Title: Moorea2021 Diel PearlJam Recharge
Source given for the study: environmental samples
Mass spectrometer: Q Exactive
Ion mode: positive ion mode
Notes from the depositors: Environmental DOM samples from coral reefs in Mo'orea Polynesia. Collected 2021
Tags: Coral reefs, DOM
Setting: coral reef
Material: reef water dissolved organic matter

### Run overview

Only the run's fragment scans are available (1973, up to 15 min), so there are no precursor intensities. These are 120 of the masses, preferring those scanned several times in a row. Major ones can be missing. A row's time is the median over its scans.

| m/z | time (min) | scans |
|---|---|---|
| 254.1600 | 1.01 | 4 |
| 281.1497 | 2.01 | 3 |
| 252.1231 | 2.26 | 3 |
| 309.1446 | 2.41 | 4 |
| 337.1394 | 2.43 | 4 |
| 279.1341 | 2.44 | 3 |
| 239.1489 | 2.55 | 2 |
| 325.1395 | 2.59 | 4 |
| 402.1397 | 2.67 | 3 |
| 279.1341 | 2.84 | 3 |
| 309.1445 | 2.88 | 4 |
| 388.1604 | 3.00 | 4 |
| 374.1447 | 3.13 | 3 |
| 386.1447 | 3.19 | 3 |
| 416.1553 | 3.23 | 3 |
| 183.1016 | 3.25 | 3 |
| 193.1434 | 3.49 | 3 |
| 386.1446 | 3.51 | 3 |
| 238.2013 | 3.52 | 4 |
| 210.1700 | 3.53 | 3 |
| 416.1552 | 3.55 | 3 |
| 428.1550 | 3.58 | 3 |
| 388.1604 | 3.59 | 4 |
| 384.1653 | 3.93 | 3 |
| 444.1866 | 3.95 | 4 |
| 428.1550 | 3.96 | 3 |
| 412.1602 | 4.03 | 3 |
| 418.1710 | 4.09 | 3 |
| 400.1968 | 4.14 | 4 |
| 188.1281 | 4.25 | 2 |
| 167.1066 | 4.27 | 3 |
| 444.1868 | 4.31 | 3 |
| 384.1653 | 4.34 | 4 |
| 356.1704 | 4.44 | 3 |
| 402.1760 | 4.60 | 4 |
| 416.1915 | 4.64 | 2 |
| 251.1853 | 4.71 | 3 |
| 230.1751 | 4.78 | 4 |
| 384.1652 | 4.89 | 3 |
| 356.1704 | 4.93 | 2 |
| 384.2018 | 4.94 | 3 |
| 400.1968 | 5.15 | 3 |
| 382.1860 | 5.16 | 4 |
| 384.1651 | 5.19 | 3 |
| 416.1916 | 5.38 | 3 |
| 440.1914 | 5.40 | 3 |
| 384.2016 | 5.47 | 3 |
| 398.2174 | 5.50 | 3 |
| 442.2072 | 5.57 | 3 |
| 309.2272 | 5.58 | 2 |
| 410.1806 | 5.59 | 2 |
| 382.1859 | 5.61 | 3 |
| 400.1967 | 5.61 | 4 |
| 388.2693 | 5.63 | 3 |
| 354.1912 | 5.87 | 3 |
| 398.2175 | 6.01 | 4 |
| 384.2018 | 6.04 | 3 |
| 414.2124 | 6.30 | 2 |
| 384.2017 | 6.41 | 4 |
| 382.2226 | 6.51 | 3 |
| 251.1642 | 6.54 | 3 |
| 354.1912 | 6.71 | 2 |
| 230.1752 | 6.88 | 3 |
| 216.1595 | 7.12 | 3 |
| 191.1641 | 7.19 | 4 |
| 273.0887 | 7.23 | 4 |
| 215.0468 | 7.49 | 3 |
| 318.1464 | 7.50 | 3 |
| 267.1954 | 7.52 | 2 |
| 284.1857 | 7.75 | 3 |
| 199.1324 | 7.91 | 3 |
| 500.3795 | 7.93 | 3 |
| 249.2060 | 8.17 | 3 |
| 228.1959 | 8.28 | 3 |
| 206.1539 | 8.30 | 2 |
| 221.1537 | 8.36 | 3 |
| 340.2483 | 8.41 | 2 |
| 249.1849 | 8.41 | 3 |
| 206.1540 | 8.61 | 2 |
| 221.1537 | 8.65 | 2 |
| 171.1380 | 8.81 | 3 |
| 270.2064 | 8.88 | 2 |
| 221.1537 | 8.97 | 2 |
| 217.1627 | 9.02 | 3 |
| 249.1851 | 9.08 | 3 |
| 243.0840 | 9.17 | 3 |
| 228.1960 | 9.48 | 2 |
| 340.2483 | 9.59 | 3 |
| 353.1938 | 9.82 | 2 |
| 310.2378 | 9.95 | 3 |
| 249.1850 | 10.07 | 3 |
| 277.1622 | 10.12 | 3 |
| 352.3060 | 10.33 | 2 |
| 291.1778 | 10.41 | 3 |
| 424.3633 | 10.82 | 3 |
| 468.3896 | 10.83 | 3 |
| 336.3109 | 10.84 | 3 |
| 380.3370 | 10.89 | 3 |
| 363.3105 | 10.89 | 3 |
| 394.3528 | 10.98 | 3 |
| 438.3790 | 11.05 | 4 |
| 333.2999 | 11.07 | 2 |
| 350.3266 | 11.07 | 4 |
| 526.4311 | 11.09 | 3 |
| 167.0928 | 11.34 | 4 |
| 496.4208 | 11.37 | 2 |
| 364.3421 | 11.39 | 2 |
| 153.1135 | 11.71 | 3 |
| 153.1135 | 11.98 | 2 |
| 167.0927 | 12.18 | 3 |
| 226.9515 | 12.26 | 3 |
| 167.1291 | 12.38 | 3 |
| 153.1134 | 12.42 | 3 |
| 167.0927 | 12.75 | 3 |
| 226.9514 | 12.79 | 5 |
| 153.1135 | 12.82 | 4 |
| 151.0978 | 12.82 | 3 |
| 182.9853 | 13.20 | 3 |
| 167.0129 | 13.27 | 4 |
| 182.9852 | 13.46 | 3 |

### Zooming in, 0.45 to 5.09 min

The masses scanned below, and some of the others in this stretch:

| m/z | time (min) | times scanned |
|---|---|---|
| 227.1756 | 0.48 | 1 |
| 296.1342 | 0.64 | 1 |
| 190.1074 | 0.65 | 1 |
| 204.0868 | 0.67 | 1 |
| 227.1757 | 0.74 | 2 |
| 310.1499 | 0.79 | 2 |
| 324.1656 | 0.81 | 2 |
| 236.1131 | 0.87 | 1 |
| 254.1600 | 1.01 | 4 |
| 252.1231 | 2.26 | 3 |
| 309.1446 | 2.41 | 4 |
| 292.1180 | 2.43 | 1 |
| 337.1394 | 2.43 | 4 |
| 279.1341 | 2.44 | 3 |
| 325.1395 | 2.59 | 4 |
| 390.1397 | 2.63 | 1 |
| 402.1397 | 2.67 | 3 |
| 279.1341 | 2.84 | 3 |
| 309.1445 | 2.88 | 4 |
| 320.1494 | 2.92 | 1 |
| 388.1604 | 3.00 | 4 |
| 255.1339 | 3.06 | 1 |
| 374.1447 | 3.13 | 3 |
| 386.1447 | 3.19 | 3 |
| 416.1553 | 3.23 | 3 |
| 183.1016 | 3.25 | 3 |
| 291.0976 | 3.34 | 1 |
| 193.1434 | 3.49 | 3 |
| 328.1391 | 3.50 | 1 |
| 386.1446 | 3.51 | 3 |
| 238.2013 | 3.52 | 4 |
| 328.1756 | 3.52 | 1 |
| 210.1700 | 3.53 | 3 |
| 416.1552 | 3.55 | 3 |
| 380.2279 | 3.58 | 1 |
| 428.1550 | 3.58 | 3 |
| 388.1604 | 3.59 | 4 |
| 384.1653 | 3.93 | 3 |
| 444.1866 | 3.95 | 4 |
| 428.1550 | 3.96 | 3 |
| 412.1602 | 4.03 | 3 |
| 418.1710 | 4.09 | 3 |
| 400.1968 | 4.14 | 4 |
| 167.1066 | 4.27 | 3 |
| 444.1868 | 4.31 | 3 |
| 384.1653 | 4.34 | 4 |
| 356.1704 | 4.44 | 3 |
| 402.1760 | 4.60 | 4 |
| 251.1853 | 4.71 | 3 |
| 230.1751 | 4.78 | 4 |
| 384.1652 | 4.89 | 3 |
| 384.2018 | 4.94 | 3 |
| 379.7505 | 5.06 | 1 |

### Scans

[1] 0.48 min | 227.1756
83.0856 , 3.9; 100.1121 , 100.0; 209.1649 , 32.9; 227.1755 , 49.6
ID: The ion is C12H23N2O2+.
Annotated peaks:
- 227.1755 C12H23N2O2+ precursor
- 209.1649 C12H21N2O+ (loss of H2O)
- 100.1121 C6H14N+ (loss of C6H9NO2)

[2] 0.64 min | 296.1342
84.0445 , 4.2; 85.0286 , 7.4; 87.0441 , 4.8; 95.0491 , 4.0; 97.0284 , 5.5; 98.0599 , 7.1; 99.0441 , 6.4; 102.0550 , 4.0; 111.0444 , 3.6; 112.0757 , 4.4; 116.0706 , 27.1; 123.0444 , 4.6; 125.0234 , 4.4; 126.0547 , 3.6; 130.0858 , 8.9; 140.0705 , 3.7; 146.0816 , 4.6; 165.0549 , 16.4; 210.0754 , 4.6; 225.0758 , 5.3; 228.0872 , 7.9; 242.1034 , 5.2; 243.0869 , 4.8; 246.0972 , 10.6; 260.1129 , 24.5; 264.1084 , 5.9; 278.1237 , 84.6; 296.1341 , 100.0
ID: Likely formula C11H21NO8 ([M+H]+, ion C11H22NO8+).
Annotated peaks:
- 296.1341 C11H22NO8+ precursor
- 278.1237 C11H20NO7+ (loss of H2O)
- 264.1084 C10H18NO7+ (loss of CH4O)
- 260.1129 C11H18NO6+ (loss of 2 H2O)
- 246.0972 C10H16NO6+
- 243.0869 C11H15O6+ (loss of 2 H2O + NH3)
- 242.1034 C11H16NO5+ (loss of 3 H2O)
- 228.0872 C10H14NO5+
- 225.0758 C11H13O5+
- 210.0754 C10H12NO4+
- 165.0549 C9H9O3+
- 146.0816 C6H12NO3+ (loss of C5H10O5)
- 140.0705 C7H10NO2+
- 130.0858 C6H12NO2+ (loss of C5H10O6)
- 126.0547 C6H8NO2+
- 125.0234 C6H5O3+
- 123.0444 C7H7O2+
- 116.0706 C5H10NO2+ (loss of C6H12O6)
- 112.0757 C6H10NO+ (loss of C5H12O7)
- 111.0444 C6H7O2+
- 102.0550 C4H8NO2+ (loss of C7H14O6)
- 99.0441 C5H7O2+ (loss of C6H15NO6)
- 98.0599 C5H8NO+ (loss of C6H14O7)
- 97.0284 C5H5O2+
- 95.0491 C6H7O+
- 87.0441 C4H7O2+
- 85.0286 C4H5O2+
- 84.0445 C4H6NO+

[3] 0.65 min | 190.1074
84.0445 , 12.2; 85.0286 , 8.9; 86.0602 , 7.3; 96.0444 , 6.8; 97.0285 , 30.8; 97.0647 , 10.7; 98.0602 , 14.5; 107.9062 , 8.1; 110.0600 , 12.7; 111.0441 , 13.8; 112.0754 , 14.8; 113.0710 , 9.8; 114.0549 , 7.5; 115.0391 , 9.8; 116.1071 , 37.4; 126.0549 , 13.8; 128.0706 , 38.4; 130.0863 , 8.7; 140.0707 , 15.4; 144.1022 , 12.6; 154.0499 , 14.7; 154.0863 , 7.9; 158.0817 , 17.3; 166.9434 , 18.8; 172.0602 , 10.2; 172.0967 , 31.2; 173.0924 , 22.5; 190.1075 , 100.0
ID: The ion is C8H16NO4+.
Annotated peaks:
- 190.1075 C8H16NO4+ precursor
- 172.0967 C8H14NO3+ (loss of H2O)
- 158.0817 C7H12NO3+ (loss of CH4O)
- 154.0863 C8H12NO2+ (loss of 2 H2O)
- 144.1022 C7H14NO2+ (loss of CH2O2)
- 140.0707 C7H10NO2+
- 130.0863 C6H12NO2+ (loss of C2H4O2)
- 128.0706 C6H10NO2+ (loss of C2H6O2)
- 126.0549 C6H8NO2+
- 116.1071 C6H14NO+ (loss of C2H2O3)
- 115.0391 C5H7O3+ (loss of C3H9NO)
- 114.0549 C5H8NO2+ (loss of C3H8O2)
- 112.0754 C6H10NO+ (loss of C2H6O3)
- 111.0441 C6H7O2+
- 110.0600 C6H8NO+
- 98.0602 C5H8NO+ (loss of C3H8O3)
- 97.0647 C6H9O+ (loss of C2H7NO3)
- 97.0285 C5H5O2+
- 96.0444 C5H6NO+
- 86.0602 C4H8NO+ (loss of C4H8O3)
- 85.0286 C4H5O2+ (loss of C4H11NO2)
- 84.0445 C4H6NO+ (loss of C4H10O3)

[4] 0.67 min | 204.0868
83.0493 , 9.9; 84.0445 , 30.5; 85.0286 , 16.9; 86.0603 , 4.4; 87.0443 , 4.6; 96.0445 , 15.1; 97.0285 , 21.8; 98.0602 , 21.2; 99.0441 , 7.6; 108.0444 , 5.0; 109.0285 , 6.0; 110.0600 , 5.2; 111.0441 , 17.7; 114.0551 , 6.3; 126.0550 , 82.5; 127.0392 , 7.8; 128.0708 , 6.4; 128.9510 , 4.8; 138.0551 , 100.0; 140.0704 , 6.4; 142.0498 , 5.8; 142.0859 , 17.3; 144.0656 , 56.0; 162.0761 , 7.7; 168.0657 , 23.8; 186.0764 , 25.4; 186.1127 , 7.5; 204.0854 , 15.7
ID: The ion is C8H14NO5+.
Annotated peaks:
- 204.0854 C8H14NO5+ precursor
- 186.0764 C8H12NO4+ (loss of H2O)
- 168.0657 C8H10NO3+ (loss of 2 H2O)
- 162.0761 C6H12NO4+ (loss of C2H2O)
- 144.0656 C6H10NO3+ (loss of C2H4O2)
- 142.0859 C7H12NO2+ (loss of CH2O3)
- 142.0498 C6H8NO3+ (loss of C2H6O2)
- 140.0704 C7H10NO2+ (loss of CH2O2 + H2O)
- 138.0551 C7H8NO2+
- 128.0708 C6H10NO2+ (loss of C2H4O3)
- 127.0392 C6H7O3+ (loss of C2H7NO2)
- 126.0550 C6H8NO2+ (loss of C2H6O3)
- 114.0551 C5H8NO2+ (loss of C3H6O3)
- 111.0441 C6H7O2+ (loss of C2H7NO3)
- 110.0600 C6H8NO+ (loss of C2H6O4)
- 109.0285 C6H5O2+
- 108.0444 C6H6NO+
- 99.0441 C5H7O2+ (loss of C3H7NO3)
- 98.0602 C5H8NO+ (loss of C3H6O4)
- 97.0285 C5H5O2+ (loss of C3H9NO3)
- 96.0445 C5H6NO+ (loss of C3H8O4)
- 87.0443 C4H7O2+ (loss of C4H7NO3)
- 86.0603 C4H8NO+ (loss of C4H6O4)
- 85.0286 C4H5O2+ (loss of C4H9NO3)
- 84.0445 C4H6NO+ (loss of C4H8O4)
- 83.0493 C5H7O+ (loss of C3H7NO4)

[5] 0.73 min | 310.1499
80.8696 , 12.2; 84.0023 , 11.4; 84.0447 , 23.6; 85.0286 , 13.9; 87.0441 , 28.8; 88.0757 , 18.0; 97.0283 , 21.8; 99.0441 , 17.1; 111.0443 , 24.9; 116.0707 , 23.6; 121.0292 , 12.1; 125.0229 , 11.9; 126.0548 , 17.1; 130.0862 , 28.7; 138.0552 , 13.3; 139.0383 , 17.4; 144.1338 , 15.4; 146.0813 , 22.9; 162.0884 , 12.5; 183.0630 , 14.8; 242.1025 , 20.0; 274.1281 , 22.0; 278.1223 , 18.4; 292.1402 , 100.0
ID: Likely formula C12H23NO8 ([M+H]+, ion C12H24NO8+).
Annotated peaks:
- 292.1402 C12H22NO7+ (loss of H2O)
- 274.1281 C12H20NO6+ (loss of 2 H2O)
- 242.1025 C11H16NO5+
- 146.0813 C6H12NO3+ (loss of C6H12O5)
- 139.0383 C7H7O3+
- 138.0552 C7H8NO2+
- 130.0862 C6H12NO2+ (loss of C6H12O6)
- 126.0548 C6H8NO2+
- 125.0229 C6H5O3+
- 121.0292 C7H5O2+
- 116.0707 C5H10NO2+ (loss of C7H14O6)
- 111.0443 C6H7O2+
- 99.0441 C5H7O2+
- 97.0283 C5H5O2+
- 88.0757 C4H10NO+
- 87.0441 C4H7O2+
- 85.0286 C4H5O2+
- 84.0447 C4H6NO+
Structure candidates for C12H23NO8 [M+H]+, most likely first:
- COC1(CO)CC(O)C(NC(C)=O)C(C(O)C(O)CO)O1 0.15
- COCC1(O)CC(O)C(NC(C)=O)C(C(O)C(O)CO)O1 0.04
- none of these 0.81

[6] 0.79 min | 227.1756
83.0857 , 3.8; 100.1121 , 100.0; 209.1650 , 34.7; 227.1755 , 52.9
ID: The ion is C12H23N2O2+.
Annotated peaks:
- 227.1755 C12H23N2O2+ precursor
- 209.1650 C12H21N2O+ (loss of H2O)
- 100.1121 C6H14N+ (loss of C6H9NO2)

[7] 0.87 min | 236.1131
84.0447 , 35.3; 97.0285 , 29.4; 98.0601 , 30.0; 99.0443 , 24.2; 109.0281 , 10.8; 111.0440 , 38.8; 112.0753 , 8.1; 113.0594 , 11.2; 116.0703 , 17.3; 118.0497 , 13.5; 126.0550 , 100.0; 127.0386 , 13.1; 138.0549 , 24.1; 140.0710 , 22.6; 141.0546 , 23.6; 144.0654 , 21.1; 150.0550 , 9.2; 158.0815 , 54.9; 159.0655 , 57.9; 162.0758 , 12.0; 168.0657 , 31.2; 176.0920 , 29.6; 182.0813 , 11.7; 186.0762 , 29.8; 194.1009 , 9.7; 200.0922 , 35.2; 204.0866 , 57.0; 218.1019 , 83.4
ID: Likely formula C9H17NO6 ([M+H]+, ion C9H18NO6+).
Annotated peaks:
- 218.1019 C9H16NO5+ (loss of H2O)
- 204.0866 C8H14NO5+ (loss of CH4O)
- 200.0922 C9H14NO4+ (loss of 2 H2O)
- 186.0762 C8H12NO4+
- 182.0813 C9H12NO3+ (loss of 3 H2O)
- 176.0920 C7H14NO4+ (loss of C2H4O2)
- 168.0657 C8H10NO3+
- 162.0758 C6H12NO4+ (loss of C3H6O2)
- 159.0655 C7H11O4+ (loss of C2H7NO2)
- 158.0815 C7H12NO3+ (loss of C2H6O3)
- 150.0550 C8H8NO2+
- 144.0654 C6H10NO3+ (loss of C3H8O3)
- 141.0546 C7H9O3+
- 140.0710 C7H10NO2+
- 138.0549 C7H8NO2+
- 127.0386 C6H7O3+
- 126.0550 C6H8NO2+
- 118.0497 C4H8NO3+ (loss of C5H10O3)
- 116.0703 C5H10NO2+ (loss of C4H8O4)
- 113.0594 C6H9O2+ (loss of C3H9NO4)
- 112.0753 C6H10NO+ (loss of C3H8O5)
- 111.0440 C6H7O2+
- 109.0281 C6H5O2+
- 99.0443 C5H7O2+ (loss of C4H11NO4)
- 98.0601 C5H8NO+ (loss of C4H10O5)
- 97.0285 C5H5O2+
- 84.0447 C4H6NO+ (loss of C5H12O5)

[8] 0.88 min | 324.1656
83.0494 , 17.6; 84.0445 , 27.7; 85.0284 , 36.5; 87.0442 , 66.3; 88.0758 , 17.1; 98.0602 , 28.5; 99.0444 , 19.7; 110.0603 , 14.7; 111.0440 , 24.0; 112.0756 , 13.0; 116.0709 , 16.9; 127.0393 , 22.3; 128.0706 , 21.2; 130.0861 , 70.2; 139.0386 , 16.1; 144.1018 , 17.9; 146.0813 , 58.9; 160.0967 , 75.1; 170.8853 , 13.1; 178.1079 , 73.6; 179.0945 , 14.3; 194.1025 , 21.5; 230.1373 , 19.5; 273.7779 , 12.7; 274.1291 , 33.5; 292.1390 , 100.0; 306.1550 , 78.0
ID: The ion is C13H26NO8+. Class: Organooxygen compounds.
Annotated peaks:
- 306.1550 C13H24NO7+ (loss of H2O)
- 292.1390 C12H22NO7+ (loss of CH4O)
- 274.1291 C12H20NO6+
- 194.1025 C7H16NO5+ (loss of C6H10O3)
- 179.0945 C10H13NO2+•
- 178.1079 C7H16NO4+ (loss of C6H10O4)
- 160.0967 C7H14NO3+ (loss of C6H12O5)
- 146.0813 C6H12NO3+ (loss of C7H14O5)
- 144.1018 C7H14NO2+ (loss of C6H12O6)
- 139.0386 C7H7O3+
- 130.0861 C6H12NO2+ (loss of C7H14O6)
- 128.0706 C6H10NO2+ (loss of C7H16O6)
- 127.0393 C6H7O3+
- 116.0709 C5H10NO2+
- 112.0756 C6H10NO+
- 111.0440 C6H7O2+
- 110.0603 C6H8NO+
- 99.0444 C5H7O2+
- 98.0602 C5H8NO+
- 88.0758 C4H10NO+
- 87.0442 C4H7O2+
- 85.0284 C4H5O2+
- 84.0445 C4H6NO+
- 83.0494 C5H7O+

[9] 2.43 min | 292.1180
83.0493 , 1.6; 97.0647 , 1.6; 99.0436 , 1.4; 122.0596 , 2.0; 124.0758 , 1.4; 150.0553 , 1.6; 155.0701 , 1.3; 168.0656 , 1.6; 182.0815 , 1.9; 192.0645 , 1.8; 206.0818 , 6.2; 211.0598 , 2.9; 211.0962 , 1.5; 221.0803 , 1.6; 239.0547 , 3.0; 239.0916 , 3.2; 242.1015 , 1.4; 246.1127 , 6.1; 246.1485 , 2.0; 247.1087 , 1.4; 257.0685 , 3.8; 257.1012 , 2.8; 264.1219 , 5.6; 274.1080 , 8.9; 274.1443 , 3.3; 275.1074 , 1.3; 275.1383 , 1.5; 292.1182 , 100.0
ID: The ion is C15H18NO5+.
Annotated peaks:
- 292.1182 C15H18NO5+ precursor
- 274.1080 C15H16NO4+ (loss of H2O)
- 246.1127 C14H16NO3+ (loss of CH2O2)
- 242.1015 C11H16NO5+ (loss of C4H2)
- 239.0916 C12H15O5+ (loss of C3H3N)
- 221.0803 C12H13O4+ (loss of C3H5NO)
- 211.0962 C11H15O4+ (loss of C4H3NO)
- 211.0598 C10H11O5+ (loss of C5H7N)
- 206.0818 C11H12NO3+ (loss of C4H6O2)
- 182.0815 C9H12NO3+ (loss of C6H6O2)
- 168.0656 C8H10NO3+ (loss of C7H8O2)
- 155.0701 C8H11O3+ (loss of C7H7NO2)
- 150.0553 C8H8NO2+ (loss of C7H10O3)
- 124.0758 C7H10NO+ (loss of C8H8O4)
- 122.0596 C7H8NO+ (loss of C8H10O4)
- 99.0436 C5H7O2+ (loss of C10H11NO3)
- 97.0647 C6H9O+ (loss of C9H9NO4)
- 83.0493 C5H7O+

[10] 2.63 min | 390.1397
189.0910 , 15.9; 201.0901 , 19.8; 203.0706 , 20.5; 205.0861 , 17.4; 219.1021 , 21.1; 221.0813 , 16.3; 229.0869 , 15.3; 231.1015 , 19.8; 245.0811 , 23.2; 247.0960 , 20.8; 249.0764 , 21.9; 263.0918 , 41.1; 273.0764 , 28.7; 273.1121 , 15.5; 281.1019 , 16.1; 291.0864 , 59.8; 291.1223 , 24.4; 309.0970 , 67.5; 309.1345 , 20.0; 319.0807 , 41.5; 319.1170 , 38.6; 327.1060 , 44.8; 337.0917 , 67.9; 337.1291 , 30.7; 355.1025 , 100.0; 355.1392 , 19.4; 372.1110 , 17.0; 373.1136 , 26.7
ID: Likely formula C16H20O10 ([M+NH4]+, ion C16H24NO10+).
Annotated peaks:
- 373.1136 C16H21O10+ (loss of NH3)
- 355.1025 C16H19O9+ (loss of H2O + NH3)
- 337.0917 C16H17O8+ (loss of 2 H2O + NH3)
- 319.0807 C16H15O7+
- 309.0970 C15H17O7+
- 291.0864 C15H15O6+
- 281.1019 C14H17O6+ (loss of C2H7NO4)
- 273.0764 C15H13O5+
- 263.0918 C14H15O5+
- 249.0764 C13H13O5+
- 247.0960 C14H15O4+
- 245.0811 C14H13O4+
- 231.1015 C14H15O3+
- 229.0869 C14H13O3+
- 221.0813 C12H13O4+ (loss of C4H11NO6)
- 219.1021 C13H15O3+ (loss of C3H9NO7)
- 205.0861 C12H13O3+ (loss of C4H11NO7)
- 203.0706 C12H11O3+
- 189.0910 C12H13O2+

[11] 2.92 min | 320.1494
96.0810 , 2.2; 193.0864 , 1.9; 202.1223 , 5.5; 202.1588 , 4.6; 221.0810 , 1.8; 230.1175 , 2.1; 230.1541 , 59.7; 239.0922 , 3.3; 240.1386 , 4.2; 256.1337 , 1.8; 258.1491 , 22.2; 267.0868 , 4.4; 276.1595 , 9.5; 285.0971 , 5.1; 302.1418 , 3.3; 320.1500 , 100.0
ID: Likely formula C17H21NO5 ([M+H]+, ion C17H22NO5+).
Annotated peaks:
- 320.1500 C17H22NO5+ precursor
- 276.1595 C16H22NO3+ (loss of CO2)
- 258.1491 C16H20NO2+ (loss of CH2O3)
- 240.1386 C16H18NO+ (loss of CH4O4)
- 239.0922 C12H15O5+ (loss of C5H7N)
- 230.1541 C15H20NO+ (loss of C2H2O4)
- 202.1588 C14H20N+ (loss of C3H2O5)
- 202.1223 C13H16NO+ (loss of C4H6O4)

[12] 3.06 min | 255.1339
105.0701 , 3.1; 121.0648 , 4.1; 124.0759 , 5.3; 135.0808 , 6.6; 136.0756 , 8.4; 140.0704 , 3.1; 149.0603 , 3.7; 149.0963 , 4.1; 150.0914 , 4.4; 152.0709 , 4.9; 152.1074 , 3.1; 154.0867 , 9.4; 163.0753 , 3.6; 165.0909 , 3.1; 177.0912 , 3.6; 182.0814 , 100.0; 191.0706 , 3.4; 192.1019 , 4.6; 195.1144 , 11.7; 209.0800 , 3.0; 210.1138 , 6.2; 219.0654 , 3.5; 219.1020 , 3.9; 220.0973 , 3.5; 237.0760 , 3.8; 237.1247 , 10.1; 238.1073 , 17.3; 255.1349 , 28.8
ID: The ion is C12H19N2O4+.
Annotated peaks:
- 255.1349 C12H19N2O4+ precursor
- 238.1073 C12H16NO4+ (loss of NH3)
- 192.1019 C11H14NO2+ (loss of CH5NO2)
- 182.0814 C9H12NO3+ (loss of C3H7NO)
- 154.0867 C8H12NO2+ (loss of C4H7NO2)
- 152.0709 C8H10NO2+ (loss of C4H9NO2)
- 150.0914 C9H12NO+ (loss of C3H7NO3)
- 149.0963 C10H13O+ (loss of C2H6N2O3)
- 136.0756 C8H10NO+ (loss of C4H9NO3)
- 135.0808 C9H11O+ (loss of C3H8N2O3)
- 124.0759 C7H10NO+ (loss of C5H9NO3)
- 121.0648 C8H9O+ (loss of C4H10N2O3)

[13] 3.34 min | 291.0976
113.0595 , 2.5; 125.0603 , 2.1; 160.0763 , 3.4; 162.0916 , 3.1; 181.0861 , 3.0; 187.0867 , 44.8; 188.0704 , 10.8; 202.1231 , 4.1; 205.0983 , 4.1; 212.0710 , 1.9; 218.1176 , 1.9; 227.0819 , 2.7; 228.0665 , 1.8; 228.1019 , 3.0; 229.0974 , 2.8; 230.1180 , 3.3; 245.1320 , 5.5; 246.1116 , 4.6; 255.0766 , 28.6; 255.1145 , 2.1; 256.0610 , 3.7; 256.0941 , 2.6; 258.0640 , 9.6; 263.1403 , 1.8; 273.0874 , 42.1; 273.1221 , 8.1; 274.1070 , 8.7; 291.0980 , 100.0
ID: Likely formula C14H14N2O5 ([M+H]+, ion C14H15N2O5+).
Annotated peaks:
- 291.0980 C14H15N2O5+ precursor
- 273.0874 C14H13N2O4+ (loss of H2O)
- 258.0640 C13H10N2O4+•
- 256.0610 C14H10NO4+ (loss of H2O + NH3)
- 255.0766 C14H11N2O3+ (loss of 2 H2O)
- 229.0974 C13H13N2O2+ (loss of CH2O3)
- 227.0819 C13H11N2O2+ (loss of CH2O2 + H2O)
- 212.0710 C13H10NO2+ (loss of CH5NO3)
- 205.0983 C11H13N2O2+ (loss of C3H2O3)
- 188.0704 C11H10NO2+ (loss of C3H5NO3)
- 187.0867 C11H11N2O+ (loss of C3H4O4)
- 181.0861 C10H13O3+ (loss of C4H2N2O2)
- 162.0916 C10H12NO+ (loss of C4H3NO4)
- 160.0763 C10H10NO+ (loss of C4H5NO4)
- 125.0603 C7H9O2+ (loss of C7H6N2O3)
- 113.0595 C6H9O2+ (loss of C8H6N2O3)

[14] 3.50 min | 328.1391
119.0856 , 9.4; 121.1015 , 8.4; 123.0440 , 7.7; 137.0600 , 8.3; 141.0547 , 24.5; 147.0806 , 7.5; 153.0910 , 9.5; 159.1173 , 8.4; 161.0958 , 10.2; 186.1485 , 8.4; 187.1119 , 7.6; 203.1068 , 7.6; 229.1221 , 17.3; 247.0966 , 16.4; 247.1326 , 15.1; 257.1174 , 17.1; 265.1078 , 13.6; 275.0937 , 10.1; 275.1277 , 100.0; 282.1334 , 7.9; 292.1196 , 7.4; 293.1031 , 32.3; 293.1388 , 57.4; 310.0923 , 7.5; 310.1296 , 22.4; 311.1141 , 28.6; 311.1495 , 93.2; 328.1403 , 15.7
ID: The ion is C15H22NO7+. Much of the strong signal is not assigned to this ion.

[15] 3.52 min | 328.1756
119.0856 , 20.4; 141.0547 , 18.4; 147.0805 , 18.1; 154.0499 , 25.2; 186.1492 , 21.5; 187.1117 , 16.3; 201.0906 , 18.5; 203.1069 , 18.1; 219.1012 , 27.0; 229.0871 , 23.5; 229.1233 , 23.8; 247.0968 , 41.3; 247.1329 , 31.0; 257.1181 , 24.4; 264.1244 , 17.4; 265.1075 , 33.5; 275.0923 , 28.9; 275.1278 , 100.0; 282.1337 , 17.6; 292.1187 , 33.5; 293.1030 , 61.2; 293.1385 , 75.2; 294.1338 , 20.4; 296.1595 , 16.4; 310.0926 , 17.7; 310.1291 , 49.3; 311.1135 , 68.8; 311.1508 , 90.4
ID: The ion is C16H26NO6+.
Annotated peaks:
- 294.1338 C15H20NO5+
- 293.1385 C16H21O5+ (loss of H2O + NH3)
- 282.1337 C14H20NO5+ (loss of C2H6O)
- 275.1278 C16H19O4+ (loss of 2 H2O + NH3)
- 265.1075 C14H17O5+
- 257.1181 C16H17O3+
- 247.1329 C15H19O3+
- 247.0968 C14H15O4+
- 229.1233 C15H17O2+
- 219.1012 C13H15O3+
- 203.1069 C13H15O2+
- 201.0906 C13H13O2+
- 187.1117 C13H15O+
- 186.1492 C10H20NO2+ (loss of C6H6O4)
- 154.0499 C7H8NO3+ (loss of C9H18O3)
- 147.0805 C10H11O+ (loss of C6H15NO5)
- 141.0547 C7H9O3+ (loss of C9H17NO3)
- 119.0856 C9H11+

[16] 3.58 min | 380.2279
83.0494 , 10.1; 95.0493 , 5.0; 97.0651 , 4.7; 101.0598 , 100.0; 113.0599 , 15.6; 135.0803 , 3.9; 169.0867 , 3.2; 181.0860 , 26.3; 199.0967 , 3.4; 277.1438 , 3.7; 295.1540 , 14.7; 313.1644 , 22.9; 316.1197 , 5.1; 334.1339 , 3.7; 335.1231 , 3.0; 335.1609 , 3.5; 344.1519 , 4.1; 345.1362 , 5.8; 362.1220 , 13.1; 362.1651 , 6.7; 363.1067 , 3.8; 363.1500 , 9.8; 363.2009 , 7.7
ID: Likely formula C17H30O8 ([M+NH4]+, ion C17H34NO8+).
Annotated peaks:
- 363.2009 C17H31O8+ (loss of NH3)
- 313.1644 C16H25O6+
- 295.1540 C16H23O5+
- 181.0860 C10H13O3+
- 113.0599 C6H9O2+
- 101.0598 C5H9O2+
- 97.0651 C6H9O+
- 95.0493 C6H7O+
- 83.0494 C5H7O+

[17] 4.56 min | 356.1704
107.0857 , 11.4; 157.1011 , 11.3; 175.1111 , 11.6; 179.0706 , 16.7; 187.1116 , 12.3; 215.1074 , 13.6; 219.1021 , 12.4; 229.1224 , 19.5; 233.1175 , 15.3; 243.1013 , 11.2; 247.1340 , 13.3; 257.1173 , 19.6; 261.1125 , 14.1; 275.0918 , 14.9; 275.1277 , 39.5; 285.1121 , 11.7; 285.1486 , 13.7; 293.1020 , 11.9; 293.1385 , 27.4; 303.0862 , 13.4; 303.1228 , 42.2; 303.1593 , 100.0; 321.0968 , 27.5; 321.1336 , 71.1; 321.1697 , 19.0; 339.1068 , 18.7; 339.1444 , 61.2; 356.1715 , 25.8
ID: Likely formula C17H22O7 ([M+NH4]+, ion C17H26NO7+).
Annotated peaks:
- 356.1715 C17H26NO7+ precursor
- 339.1444 C17H23O7+ (loss of NH3)
- 321.1336 C17H21O6+ (loss of H2O + NH3)
- 303.1228 C17H19O5+ (loss of 2 H2O + NH3)
- 293.1385 C16H21O5+ (loss of CH5NO2)
- 293.1020 C15H17O6+
- 285.1121 C17H17O4+
- 275.1277 C16H19O4+
- 275.0918 C15H15O5+
- 261.1125 C15H17O4+
- 257.1173 C16H17O3+
- 247.1340 C15H19O3+ (loss of C2H7NO4)
- 243.1013 C15H15O3+
- 233.1175 C14H17O3+ (loss of C3H9NO4)
- 229.1224 C15H17O2+
- 219.1021 C13H15O3+ (loss of C4H11NO4)
- 215.1074 C14H15O2+
- 187.1116 C13H15O+ (loss of C4H11NO6)
- 179.0706 C10H11O3+ (loss of C7H15NO4)
- 175.1111 C12H15O+ (loss of C5H11NO6)
- 157.1011 C12H13+ (loss of C5H13NO7)
- 107.0857 C8H11+

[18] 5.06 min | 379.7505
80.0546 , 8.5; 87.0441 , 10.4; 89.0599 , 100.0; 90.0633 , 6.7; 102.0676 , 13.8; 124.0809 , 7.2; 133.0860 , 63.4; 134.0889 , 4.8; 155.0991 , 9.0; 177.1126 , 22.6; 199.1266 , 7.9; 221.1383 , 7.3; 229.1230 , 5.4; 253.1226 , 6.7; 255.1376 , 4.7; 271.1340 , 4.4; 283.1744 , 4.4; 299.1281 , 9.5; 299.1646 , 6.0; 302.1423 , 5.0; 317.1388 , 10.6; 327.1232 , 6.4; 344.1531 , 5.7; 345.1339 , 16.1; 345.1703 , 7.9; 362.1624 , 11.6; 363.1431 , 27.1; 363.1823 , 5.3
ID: Low-mass fragments fit 133.0860 C6H13O3+, 89.0599 C4H9O2+, 87.0441 C4H7O2+.

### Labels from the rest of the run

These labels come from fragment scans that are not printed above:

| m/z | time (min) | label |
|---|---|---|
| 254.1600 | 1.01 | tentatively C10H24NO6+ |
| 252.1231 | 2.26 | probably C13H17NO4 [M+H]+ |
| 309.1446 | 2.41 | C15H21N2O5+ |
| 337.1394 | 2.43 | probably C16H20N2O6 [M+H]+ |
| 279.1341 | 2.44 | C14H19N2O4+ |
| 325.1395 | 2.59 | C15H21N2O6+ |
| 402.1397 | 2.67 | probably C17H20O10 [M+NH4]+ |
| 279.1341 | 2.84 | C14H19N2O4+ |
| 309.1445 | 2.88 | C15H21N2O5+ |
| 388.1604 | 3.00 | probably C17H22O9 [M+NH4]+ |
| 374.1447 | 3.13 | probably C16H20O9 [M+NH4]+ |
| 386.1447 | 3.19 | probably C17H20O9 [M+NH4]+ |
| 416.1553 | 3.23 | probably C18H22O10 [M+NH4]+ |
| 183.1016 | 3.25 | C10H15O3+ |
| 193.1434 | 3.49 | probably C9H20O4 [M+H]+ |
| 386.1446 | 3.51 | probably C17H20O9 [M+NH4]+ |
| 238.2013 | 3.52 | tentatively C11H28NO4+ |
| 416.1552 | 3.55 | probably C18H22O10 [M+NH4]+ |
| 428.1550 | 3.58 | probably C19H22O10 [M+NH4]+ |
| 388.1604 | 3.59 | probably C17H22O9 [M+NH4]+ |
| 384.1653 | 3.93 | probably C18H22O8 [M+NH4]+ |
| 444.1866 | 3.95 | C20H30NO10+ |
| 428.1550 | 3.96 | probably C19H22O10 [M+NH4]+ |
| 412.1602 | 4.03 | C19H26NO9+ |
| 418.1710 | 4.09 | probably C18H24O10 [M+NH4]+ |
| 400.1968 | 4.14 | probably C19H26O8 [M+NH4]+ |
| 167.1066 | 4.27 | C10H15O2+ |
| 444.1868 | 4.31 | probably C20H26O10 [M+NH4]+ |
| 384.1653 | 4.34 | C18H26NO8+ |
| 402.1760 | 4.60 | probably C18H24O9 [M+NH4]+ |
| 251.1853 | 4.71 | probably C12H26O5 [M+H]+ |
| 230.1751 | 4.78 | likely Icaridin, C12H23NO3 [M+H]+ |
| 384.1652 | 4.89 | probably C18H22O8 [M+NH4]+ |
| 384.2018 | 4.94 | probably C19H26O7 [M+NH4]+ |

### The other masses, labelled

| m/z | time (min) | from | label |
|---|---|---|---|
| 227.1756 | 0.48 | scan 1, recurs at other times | C12H23N2O2+ (perhaps background, or a peak's tail) |
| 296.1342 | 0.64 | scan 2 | probably C11H21NO8 [M+H]+ |
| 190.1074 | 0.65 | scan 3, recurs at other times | C8H16NO4+ (perhaps background, or a peak's tail) |
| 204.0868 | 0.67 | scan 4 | C8H14NO5+ |
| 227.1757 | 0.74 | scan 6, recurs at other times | C12H23N2O2+ (perhaps background, or a peak's tail) |
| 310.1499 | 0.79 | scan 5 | probably C12H23NO8 [M+H]+ |
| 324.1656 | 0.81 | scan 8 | C13H26NO8+ |
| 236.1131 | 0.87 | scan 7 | probably C9H17NO6 [M+H]+ |
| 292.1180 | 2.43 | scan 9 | C15H18NO5+ |
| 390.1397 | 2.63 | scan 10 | probably C16H20O10 [M+NH4]+ |
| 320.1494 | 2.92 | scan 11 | probably C17H21NO5 [M+H]+ |
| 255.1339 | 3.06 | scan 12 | C12H19N2O4+ |
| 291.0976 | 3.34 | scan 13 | probably C14H14N2O5 [M+H]+ |
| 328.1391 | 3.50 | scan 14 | probably C15H22NO7+ (the spectrum may be mixed) |
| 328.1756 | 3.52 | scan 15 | C16H26NO6+ |
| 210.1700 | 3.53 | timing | probably [M+NH4]+ of the molecule that gives 193.1434 (C9H20O4) |
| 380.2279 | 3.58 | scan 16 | probably C17H30O8 [M+NH4]+ |
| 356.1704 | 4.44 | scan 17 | probably C17H22O7 [M+NH4]+ |
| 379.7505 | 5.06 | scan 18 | not assigned |

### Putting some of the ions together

- At 3.49 min, 2 masses probably come from one molecule, C9H20O4: 193.1434 [M+H]+ and 210.1700 [M+NH4]+.